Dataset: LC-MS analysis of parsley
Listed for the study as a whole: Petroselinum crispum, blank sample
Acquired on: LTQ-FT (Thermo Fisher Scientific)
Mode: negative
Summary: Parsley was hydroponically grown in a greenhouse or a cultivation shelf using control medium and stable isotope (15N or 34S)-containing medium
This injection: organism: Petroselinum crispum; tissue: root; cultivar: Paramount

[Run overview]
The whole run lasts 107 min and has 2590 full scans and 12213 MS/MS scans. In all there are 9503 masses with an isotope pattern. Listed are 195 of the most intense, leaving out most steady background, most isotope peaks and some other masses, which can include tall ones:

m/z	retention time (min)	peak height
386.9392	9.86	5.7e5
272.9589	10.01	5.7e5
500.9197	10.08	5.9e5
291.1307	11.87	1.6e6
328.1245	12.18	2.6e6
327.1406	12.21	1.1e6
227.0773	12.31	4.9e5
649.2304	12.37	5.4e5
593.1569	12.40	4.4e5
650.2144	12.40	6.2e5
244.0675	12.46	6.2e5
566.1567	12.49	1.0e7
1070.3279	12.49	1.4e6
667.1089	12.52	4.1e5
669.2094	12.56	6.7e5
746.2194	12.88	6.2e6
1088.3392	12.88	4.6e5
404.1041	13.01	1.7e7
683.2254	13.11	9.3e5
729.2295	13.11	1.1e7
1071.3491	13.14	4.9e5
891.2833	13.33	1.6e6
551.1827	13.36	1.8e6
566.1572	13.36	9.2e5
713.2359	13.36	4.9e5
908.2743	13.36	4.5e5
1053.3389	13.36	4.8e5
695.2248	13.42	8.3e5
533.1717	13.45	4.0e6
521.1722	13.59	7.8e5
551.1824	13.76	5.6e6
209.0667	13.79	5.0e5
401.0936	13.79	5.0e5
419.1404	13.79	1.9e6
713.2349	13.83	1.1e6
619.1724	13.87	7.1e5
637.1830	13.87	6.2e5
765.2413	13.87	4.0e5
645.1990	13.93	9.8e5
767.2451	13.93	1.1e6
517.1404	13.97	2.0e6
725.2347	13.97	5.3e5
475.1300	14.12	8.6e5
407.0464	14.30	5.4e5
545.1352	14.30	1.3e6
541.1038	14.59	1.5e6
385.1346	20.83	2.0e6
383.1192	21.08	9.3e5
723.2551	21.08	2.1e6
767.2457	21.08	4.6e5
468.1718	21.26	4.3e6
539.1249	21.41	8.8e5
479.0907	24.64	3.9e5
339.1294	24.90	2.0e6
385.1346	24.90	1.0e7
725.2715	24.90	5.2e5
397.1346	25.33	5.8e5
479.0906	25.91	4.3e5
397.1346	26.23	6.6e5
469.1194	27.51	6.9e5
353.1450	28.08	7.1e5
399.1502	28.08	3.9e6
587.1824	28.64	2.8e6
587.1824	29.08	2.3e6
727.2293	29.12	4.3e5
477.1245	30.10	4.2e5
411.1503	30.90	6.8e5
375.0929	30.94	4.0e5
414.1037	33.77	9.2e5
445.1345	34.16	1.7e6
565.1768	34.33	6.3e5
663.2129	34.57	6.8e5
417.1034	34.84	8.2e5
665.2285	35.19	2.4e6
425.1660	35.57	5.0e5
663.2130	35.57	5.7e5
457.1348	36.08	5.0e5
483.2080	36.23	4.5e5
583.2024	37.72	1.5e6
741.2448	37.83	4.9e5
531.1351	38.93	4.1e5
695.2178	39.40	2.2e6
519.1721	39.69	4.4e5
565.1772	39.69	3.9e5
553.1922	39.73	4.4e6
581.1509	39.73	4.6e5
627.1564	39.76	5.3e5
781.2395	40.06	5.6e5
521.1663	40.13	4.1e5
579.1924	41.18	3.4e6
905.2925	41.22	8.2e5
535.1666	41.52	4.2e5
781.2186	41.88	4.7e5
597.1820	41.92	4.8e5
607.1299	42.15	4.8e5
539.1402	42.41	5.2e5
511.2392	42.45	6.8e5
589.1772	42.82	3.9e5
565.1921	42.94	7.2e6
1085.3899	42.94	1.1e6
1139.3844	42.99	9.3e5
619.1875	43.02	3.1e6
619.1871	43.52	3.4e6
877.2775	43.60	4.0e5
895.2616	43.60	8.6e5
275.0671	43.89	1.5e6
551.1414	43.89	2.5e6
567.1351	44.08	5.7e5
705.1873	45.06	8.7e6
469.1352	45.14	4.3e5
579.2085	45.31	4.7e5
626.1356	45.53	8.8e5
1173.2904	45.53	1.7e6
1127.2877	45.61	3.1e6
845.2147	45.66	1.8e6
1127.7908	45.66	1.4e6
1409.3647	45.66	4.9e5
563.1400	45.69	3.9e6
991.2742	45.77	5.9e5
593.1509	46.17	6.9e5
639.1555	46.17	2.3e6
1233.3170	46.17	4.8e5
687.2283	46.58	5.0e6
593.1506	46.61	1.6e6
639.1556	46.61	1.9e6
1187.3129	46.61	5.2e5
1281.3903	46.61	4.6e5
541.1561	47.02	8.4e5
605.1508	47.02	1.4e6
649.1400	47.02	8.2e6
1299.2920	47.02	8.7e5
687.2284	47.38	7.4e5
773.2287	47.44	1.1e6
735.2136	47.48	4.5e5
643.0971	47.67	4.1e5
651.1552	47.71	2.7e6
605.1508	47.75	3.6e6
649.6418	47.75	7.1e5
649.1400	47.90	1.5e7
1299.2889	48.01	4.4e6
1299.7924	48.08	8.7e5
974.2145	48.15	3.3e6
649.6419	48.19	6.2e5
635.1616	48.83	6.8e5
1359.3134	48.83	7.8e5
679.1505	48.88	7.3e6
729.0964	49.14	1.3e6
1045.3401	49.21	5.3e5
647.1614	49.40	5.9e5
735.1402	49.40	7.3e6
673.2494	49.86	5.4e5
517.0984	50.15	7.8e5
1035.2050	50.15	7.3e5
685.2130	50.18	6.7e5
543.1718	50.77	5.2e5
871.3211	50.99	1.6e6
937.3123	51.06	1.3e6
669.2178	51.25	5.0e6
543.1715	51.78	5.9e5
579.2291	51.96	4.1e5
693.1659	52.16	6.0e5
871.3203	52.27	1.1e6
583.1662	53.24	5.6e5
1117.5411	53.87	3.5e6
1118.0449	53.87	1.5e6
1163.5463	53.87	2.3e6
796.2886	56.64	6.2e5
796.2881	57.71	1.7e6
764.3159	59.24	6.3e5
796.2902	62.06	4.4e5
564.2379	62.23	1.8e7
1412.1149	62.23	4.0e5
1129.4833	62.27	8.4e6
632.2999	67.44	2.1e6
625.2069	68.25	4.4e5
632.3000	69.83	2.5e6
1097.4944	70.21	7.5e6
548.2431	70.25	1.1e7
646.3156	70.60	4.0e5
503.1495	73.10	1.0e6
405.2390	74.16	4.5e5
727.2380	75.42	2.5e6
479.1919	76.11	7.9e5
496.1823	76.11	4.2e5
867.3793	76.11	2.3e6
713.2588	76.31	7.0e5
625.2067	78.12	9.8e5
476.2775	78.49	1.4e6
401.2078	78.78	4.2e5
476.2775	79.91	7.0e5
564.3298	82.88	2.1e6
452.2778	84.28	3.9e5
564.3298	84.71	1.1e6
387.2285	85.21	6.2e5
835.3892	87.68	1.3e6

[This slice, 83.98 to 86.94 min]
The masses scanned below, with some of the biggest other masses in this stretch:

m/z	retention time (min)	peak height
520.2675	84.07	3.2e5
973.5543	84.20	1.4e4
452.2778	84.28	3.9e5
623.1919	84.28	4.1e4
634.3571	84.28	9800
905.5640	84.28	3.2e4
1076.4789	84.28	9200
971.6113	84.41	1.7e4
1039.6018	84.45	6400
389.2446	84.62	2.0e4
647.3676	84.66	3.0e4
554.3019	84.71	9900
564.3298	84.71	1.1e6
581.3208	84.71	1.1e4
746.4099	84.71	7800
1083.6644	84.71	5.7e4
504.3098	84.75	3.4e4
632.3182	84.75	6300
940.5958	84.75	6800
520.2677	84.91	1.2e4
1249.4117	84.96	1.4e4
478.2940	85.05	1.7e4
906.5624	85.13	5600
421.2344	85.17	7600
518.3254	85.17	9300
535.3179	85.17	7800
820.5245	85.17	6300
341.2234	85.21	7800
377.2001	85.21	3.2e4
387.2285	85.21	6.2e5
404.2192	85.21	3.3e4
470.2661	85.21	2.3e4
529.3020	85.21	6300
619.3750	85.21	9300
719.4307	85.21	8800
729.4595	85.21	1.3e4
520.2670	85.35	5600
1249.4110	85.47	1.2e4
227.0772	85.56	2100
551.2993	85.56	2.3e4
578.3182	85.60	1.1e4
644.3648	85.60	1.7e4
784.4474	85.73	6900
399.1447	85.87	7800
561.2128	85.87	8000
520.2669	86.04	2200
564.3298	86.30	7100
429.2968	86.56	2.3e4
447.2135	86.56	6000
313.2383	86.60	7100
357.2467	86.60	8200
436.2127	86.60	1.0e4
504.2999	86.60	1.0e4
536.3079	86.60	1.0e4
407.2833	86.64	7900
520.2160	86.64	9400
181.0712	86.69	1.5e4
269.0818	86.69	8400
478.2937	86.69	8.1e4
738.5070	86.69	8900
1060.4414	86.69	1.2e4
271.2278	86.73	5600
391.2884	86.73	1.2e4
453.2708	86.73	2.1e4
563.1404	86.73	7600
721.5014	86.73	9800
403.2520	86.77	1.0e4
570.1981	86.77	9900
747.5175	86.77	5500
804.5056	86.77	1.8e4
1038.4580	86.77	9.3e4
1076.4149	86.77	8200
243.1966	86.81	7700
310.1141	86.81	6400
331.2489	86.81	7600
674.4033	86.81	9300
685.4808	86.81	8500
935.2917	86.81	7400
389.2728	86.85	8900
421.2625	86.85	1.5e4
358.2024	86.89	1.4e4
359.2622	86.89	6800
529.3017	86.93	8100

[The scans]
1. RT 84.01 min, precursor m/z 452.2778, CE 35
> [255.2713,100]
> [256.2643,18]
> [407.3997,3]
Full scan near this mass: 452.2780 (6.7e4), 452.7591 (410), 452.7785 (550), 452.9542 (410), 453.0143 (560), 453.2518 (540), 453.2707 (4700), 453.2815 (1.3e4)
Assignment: Tentative composition C21H43NO7P-. A better scan would help confirm this.

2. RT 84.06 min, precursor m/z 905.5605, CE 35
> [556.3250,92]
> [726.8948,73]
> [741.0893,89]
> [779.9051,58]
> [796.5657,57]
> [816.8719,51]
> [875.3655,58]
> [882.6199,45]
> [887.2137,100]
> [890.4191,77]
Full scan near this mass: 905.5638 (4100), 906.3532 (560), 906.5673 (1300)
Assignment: Tentative composition C42H87N2O14P2-. Another ion of the same compound would help confirm this. Some main peaks are unassigned, so the spectrum may be mixed.

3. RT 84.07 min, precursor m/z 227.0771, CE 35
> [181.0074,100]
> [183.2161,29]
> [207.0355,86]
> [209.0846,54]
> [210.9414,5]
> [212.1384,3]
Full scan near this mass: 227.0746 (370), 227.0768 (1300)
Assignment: Tentative composition C7H15O8-. Another ion of the same compound would help confirm this. Some main peaks are unassigned, so the spectrum may be mixed.

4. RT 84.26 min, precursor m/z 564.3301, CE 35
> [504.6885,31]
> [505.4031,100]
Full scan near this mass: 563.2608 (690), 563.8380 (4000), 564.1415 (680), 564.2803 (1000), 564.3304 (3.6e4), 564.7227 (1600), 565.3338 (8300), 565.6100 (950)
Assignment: Composition C27H51NO9P-; not identified further. A better scan would help confirm this. Some main peaks are unassigned, so the spectrum may be mixed.

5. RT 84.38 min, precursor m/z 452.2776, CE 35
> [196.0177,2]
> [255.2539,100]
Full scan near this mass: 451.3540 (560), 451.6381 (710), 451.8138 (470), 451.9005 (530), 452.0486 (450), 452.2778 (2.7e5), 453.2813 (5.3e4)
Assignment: Tentative composition C21H43NO7P-. A better scan would help confirm this.

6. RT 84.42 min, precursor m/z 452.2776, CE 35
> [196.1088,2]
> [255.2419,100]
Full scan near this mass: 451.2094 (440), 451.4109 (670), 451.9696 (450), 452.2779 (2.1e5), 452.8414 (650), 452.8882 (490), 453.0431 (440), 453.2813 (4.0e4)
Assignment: Tentative composition C21H43NO7P-. A better scan would help confirm this.

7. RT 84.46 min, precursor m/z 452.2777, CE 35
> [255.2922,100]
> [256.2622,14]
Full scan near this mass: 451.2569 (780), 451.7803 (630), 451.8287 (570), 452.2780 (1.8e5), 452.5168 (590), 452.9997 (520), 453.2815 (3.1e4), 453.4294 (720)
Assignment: Tentative composition C21H43NO7P-.

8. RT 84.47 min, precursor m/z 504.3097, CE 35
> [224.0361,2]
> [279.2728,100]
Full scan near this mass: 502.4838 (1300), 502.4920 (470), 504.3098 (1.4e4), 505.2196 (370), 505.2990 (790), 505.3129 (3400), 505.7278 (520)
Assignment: Tentative composition C25H47NO7P-. Another ion of the same compound would help confirm this.

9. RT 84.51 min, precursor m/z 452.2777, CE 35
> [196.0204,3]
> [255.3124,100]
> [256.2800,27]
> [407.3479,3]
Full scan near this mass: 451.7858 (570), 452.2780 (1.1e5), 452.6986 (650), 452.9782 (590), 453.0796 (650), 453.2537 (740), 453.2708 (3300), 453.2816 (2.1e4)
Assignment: Tentative composition C21H43NO7P-.

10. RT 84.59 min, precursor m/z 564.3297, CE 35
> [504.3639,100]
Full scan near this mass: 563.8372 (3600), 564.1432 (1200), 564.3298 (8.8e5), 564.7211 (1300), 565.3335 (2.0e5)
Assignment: Composition C27H51NO9P-; not identified further. A better scan would help confirm this. Some main peaks are unassigned, so the spectrum may be mixed.

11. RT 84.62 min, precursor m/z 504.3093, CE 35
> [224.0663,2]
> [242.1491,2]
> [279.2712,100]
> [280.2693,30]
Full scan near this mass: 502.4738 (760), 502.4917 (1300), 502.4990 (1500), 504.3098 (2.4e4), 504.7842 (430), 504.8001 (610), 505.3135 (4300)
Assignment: Composition C25H47NO7P-; not identified further. A better scan would help confirm this.

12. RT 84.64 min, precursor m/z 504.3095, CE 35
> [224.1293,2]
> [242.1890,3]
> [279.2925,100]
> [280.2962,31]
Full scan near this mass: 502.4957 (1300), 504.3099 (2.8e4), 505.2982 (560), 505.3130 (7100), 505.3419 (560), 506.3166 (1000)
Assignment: Ion C25H47NO7P-, likely [M-H]- of C25H48NO7P; structure open. Class: Glycerophospholipids. A better scan would help confirm this.
Structure candidates for C25H48NO7P [M-H]-, most likely first:
  CCCCCC=CCC=CCCCCCCCC(=O)OCC(O)COP(=O)(O)OCCN(C)C (in silico) 12%
  CCCCCC=CCC=CCCCCCCCC(=O)OC(CO)COP(=O)(O)OCCN(C)C 12%
  none of these 76%

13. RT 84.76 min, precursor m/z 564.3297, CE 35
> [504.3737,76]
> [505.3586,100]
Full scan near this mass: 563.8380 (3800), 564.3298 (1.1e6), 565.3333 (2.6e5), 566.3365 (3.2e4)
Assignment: Tentative composition C27H51NO9P-. Another ion of the same compound would help confirm this.

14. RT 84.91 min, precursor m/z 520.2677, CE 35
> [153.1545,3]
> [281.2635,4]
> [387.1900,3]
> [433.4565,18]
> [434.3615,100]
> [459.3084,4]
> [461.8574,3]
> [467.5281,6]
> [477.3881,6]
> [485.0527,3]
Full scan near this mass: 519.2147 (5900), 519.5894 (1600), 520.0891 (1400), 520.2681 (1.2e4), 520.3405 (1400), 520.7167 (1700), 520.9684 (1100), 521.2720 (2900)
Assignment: Tentative composition C24H43NO9P-. A better scan would help confirm this. Some main peaks are unassigned, so the spectrum may be mixed.

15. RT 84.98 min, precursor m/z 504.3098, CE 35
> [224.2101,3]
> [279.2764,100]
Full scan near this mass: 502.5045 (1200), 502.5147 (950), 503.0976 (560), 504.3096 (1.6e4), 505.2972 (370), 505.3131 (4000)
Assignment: Composition C25H47NO7P-; not identified further. A better scan would help confirm this.

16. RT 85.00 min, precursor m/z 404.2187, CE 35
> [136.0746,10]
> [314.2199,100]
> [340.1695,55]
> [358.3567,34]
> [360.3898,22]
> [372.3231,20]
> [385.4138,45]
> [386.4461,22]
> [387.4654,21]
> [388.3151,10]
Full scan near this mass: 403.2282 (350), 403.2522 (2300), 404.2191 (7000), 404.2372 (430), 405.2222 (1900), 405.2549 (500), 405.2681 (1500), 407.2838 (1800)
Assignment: Tentative composition C21H30N3O5-. Some main peaks are unassigned, so the spectrum may be mixed.

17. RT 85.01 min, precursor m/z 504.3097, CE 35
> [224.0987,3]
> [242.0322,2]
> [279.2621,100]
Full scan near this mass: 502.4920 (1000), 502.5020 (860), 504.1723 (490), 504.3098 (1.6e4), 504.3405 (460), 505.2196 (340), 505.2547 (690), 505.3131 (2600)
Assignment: Composition C25H47NO7P-; not identified further. A better scan would help confirm this.

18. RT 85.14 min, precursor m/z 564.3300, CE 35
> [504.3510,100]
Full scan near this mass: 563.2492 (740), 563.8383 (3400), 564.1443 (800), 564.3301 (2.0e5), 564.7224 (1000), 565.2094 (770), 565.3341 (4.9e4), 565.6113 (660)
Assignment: Composition C27H51NO9P-; not identified further. A better scan would help confirm this.

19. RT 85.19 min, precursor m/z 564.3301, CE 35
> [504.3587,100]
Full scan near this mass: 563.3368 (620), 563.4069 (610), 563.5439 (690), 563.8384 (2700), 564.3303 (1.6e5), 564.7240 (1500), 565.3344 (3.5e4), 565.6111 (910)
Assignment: Composition C27H51NO9P-; not identified further. A better scan would help confirm this.

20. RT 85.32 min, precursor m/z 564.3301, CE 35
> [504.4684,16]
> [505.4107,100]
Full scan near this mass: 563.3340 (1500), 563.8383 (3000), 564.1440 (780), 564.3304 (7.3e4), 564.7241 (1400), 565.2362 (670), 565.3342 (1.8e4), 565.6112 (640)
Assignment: Composition C27H51NO9P-; not identified further. A better scan would help confirm this. Some main peaks are unassigned, so the spectrum may be mixed.

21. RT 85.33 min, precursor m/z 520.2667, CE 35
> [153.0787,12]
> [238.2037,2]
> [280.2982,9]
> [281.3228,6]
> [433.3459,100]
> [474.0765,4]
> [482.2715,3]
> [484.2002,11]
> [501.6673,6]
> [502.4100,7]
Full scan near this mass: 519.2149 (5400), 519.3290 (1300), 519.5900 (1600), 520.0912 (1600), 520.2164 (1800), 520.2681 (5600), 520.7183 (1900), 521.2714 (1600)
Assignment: Tentative composition C24H43NO9P-. A better scan would help confirm this. Some main peaks are unassigned, so the spectrum may be mixed. The spectrum may be mixed.

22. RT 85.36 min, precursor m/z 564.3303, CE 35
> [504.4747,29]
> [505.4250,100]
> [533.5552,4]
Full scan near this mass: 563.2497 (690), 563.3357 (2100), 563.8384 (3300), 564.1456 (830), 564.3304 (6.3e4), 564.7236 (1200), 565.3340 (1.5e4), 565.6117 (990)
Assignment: Composition C27H51NO9P-; not identified further. A better scan would help confirm this. Some main peaks are unassigned, so the spectrum may be mixed.

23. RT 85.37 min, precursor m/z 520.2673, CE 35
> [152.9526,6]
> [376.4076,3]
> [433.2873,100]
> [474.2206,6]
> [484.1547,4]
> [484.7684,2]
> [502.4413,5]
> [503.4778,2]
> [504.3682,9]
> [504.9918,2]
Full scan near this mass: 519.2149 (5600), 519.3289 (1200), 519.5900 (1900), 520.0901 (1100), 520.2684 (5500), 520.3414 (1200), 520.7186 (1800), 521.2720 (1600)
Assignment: Tentative composition C24H43NO9P-. A better scan would help confirm this. Some main peaks are unassigned, so the spectrum may be mixed. The spectrum may be mixed.

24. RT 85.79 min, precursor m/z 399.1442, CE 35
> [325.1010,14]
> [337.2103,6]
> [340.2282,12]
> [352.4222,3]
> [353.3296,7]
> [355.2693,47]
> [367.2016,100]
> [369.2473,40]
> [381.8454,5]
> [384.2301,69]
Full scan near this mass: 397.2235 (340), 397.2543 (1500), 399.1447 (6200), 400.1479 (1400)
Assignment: Tentative composition C22H23O7-. A better scan would help confirm this. Some main peaks are unassigned, so the spectrum may be mixed.

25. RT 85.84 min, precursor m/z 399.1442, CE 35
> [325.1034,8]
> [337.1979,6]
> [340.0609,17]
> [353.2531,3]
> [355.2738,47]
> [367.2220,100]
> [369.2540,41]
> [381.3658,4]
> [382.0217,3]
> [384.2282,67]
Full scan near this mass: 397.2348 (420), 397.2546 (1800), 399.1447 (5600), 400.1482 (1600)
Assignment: Tentative composition C22H23O7-. A better scan would help confirm this. Some main peaks are unassigned, so the spectrum may be mixed.

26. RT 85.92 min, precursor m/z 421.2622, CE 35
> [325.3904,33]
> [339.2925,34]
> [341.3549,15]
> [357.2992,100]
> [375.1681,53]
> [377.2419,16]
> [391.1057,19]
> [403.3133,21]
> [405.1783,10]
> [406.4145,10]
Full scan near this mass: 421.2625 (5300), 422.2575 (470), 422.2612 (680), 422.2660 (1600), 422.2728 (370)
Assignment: Tentative composition C21H41O6S-. Some main peaks are unassigned, so the spectrum may be mixed.

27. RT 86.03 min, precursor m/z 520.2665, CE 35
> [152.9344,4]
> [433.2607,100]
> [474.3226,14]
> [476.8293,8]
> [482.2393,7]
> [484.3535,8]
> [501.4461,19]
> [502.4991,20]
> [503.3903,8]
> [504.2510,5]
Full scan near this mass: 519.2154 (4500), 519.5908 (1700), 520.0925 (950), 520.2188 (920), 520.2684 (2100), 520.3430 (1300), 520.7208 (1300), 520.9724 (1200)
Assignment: Formula candidates: C24H43NO9P-, score 0.18; C26H38N3O8-, score 0.09. The spectrum may be mixed.

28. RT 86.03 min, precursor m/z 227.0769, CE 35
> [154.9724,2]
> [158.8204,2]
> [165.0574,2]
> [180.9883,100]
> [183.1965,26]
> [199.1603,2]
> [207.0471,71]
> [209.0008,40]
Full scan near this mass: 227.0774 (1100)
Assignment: Tentative composition C7H15O8-. Another ion of the same compound would help confirm this. Some main peaks are unassigned, so the spectrum may be mixed.

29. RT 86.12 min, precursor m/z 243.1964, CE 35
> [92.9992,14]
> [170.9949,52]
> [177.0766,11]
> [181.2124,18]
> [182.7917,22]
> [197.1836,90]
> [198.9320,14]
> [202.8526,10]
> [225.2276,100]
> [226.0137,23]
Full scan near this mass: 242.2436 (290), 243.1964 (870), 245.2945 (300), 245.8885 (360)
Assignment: Tentative composition C14H27O3-. Some main peaks are unassigned, so the spectrum may be mixed.

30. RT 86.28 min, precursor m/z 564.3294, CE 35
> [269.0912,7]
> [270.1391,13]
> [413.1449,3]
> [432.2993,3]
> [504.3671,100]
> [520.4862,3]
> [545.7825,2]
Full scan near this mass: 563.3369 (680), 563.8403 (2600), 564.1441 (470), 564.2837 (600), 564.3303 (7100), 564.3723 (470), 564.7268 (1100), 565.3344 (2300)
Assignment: Tentative composition C27H51NO9P-. A better scan would help confirm this. Some main peaks are unassigned, so the spectrum may be mixed.

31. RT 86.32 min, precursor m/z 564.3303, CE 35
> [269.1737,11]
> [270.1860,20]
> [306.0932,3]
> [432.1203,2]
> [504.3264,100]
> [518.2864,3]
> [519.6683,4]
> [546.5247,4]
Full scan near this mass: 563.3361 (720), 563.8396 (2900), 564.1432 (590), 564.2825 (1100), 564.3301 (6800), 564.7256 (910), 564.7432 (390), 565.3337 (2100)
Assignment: Tentative composition C27H51NO9P-. A better scan would help confirm this.

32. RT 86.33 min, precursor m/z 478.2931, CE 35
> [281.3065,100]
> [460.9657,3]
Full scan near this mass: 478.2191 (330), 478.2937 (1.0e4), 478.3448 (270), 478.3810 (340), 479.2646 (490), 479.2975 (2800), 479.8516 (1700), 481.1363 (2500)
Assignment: Composition C23H45NO7P-; not identified further. A better scan would help confirm this.

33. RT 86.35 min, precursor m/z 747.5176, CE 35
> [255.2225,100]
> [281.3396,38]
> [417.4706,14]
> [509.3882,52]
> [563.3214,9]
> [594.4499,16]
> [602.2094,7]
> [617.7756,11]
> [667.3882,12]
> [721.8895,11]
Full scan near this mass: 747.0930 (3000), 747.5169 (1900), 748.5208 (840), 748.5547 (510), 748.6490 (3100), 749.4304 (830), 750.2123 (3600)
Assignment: Tentative composition C40H76O10P-. The spectrum may be mixed.

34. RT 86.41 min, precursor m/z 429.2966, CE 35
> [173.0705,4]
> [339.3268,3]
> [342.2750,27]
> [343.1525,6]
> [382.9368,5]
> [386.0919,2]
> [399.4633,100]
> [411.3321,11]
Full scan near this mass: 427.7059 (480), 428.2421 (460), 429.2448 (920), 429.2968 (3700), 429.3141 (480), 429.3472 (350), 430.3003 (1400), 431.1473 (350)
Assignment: Tentative composition C22H41N2O6-. A better scan would help confirm this. Some main peaks are unassigned, so the spectrum may be mixed.

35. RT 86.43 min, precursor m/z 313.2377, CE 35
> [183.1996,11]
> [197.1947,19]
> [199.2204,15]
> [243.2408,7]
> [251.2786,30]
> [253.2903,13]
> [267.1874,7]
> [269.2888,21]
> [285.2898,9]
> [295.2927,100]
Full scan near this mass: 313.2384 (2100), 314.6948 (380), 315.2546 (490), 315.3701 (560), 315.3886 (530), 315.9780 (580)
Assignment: Tentative composition C18H33O4-. Some main peaks are unassigned, so the spectrum may be mixed.

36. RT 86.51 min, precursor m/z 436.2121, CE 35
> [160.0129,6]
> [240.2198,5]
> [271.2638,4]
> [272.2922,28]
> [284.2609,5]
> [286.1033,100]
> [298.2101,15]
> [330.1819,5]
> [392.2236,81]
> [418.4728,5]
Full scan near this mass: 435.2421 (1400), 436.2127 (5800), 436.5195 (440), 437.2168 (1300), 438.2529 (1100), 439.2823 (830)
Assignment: Formula candidates: C18H34N3O7S-, score 0.22. Precursor loses CO2 to 392.2236.

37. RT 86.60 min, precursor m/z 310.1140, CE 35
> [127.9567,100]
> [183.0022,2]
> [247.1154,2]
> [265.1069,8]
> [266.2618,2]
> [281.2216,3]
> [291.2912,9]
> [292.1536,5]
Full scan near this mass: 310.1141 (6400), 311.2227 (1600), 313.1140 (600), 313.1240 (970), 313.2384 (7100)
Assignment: Formula candidates: C12H24NO4S2-, score 0.09.

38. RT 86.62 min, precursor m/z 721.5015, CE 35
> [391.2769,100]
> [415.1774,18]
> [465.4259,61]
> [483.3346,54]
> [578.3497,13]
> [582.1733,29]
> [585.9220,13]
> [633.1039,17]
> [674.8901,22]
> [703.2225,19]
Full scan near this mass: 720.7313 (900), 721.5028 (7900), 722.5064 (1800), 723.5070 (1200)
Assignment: Tentative composition C38H74O10P-. A better scan would help confirm this.

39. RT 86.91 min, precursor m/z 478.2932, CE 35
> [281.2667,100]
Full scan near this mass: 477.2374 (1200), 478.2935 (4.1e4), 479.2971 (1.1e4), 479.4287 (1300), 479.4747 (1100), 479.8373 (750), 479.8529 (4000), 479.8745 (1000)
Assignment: Tentative composition C23H45NO7P-. A better scan would help confirm this.

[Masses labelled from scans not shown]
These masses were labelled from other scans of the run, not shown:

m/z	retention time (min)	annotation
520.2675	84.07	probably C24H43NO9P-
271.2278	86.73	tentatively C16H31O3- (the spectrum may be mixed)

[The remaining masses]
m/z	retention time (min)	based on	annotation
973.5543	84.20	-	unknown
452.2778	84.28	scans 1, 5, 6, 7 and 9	tentatively C21H43NO7P-
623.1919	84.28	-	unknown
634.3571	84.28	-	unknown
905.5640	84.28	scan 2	tentatively C42H87N2O14P2- (the spectrum may be mixed)
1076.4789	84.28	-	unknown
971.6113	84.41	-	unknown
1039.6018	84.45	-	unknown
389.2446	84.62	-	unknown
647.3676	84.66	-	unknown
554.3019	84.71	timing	probably [M+Cl]- of the molecule that gives 564.3298 (C26H50NO7P)
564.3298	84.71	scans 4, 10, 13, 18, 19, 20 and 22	probably C27H51NO9P- (the spectrum may be mixed), which with 554.3019, 581.3208 and 632.3182 fits [M+HCOO]- of C26H50NO7P
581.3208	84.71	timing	probably [M+NO3]- of the molecule that gives 564.3298 (C26H50NO7P)
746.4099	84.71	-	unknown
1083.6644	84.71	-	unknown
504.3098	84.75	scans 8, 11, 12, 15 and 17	probably C25H48NO7P [M-H]-
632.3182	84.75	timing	probably [M+HCOO+HCOONa]- of the molecule that gives 564.3298 (C26H50NO7P)
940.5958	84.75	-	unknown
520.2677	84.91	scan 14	tentatively C24H43NO9P- (the spectrum may be mixed)
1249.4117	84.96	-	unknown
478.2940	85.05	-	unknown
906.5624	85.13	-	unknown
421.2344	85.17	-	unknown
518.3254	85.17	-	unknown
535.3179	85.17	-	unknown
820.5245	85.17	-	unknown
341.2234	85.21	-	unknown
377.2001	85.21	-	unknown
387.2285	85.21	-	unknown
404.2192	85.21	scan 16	tentatively C21H30N3O5- (the spectrum may be mixed)
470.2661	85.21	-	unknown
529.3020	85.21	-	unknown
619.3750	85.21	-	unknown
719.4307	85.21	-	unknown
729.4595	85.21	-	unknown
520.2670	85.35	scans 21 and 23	tentatively C24H43NO9P- (the spectrum may be mixed)
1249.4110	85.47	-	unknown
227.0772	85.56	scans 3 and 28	tentatively C7H15O8- (the spectrum may be mixed)
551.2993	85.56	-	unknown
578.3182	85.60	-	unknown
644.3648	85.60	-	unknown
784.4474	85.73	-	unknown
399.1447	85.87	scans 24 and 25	tentatively C22H23O7- (the spectrum may be mixed)
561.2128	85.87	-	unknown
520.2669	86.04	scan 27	unknown
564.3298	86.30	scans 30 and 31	tentatively C27H51NO9P- (the spectrum may be mixed)
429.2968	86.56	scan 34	tentatively C22H41N2O6- (the spectrum may be mixed)
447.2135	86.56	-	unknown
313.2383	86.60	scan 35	tentatively C18H33O4- (the spectrum may be mixed)
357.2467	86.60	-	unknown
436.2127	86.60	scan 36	unknown
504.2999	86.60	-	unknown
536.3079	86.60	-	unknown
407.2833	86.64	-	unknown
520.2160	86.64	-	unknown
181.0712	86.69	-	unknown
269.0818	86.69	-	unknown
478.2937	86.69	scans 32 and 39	probably C23H45NO7P-
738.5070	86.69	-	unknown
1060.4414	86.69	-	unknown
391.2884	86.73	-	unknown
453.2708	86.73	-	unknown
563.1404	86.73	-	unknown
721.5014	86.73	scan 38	tentatively C38H74O10P-
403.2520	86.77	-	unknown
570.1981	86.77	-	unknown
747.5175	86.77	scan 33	tentatively C40H76O10P- (the spectrum may be mixed)
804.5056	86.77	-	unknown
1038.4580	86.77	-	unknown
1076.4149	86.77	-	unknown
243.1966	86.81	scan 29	tentatively C14H27O3- (the spectrum may be mixed)
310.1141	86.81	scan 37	unknown
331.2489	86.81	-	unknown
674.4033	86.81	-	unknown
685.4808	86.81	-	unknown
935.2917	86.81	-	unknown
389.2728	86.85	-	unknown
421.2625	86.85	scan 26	tentatively C21H41O6S- (the spectrum may be mixed)
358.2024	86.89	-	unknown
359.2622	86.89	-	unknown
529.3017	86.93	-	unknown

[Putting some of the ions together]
- At 84.71 min, 4 masses probably come from one molecule, C26H50NO7P: 564.3298 [M+HCOO]-, 554.3019 [M+Cl]-, 581.3208 [M+NO3]- and 632.3182 [M+HCOO+HCOONa]-.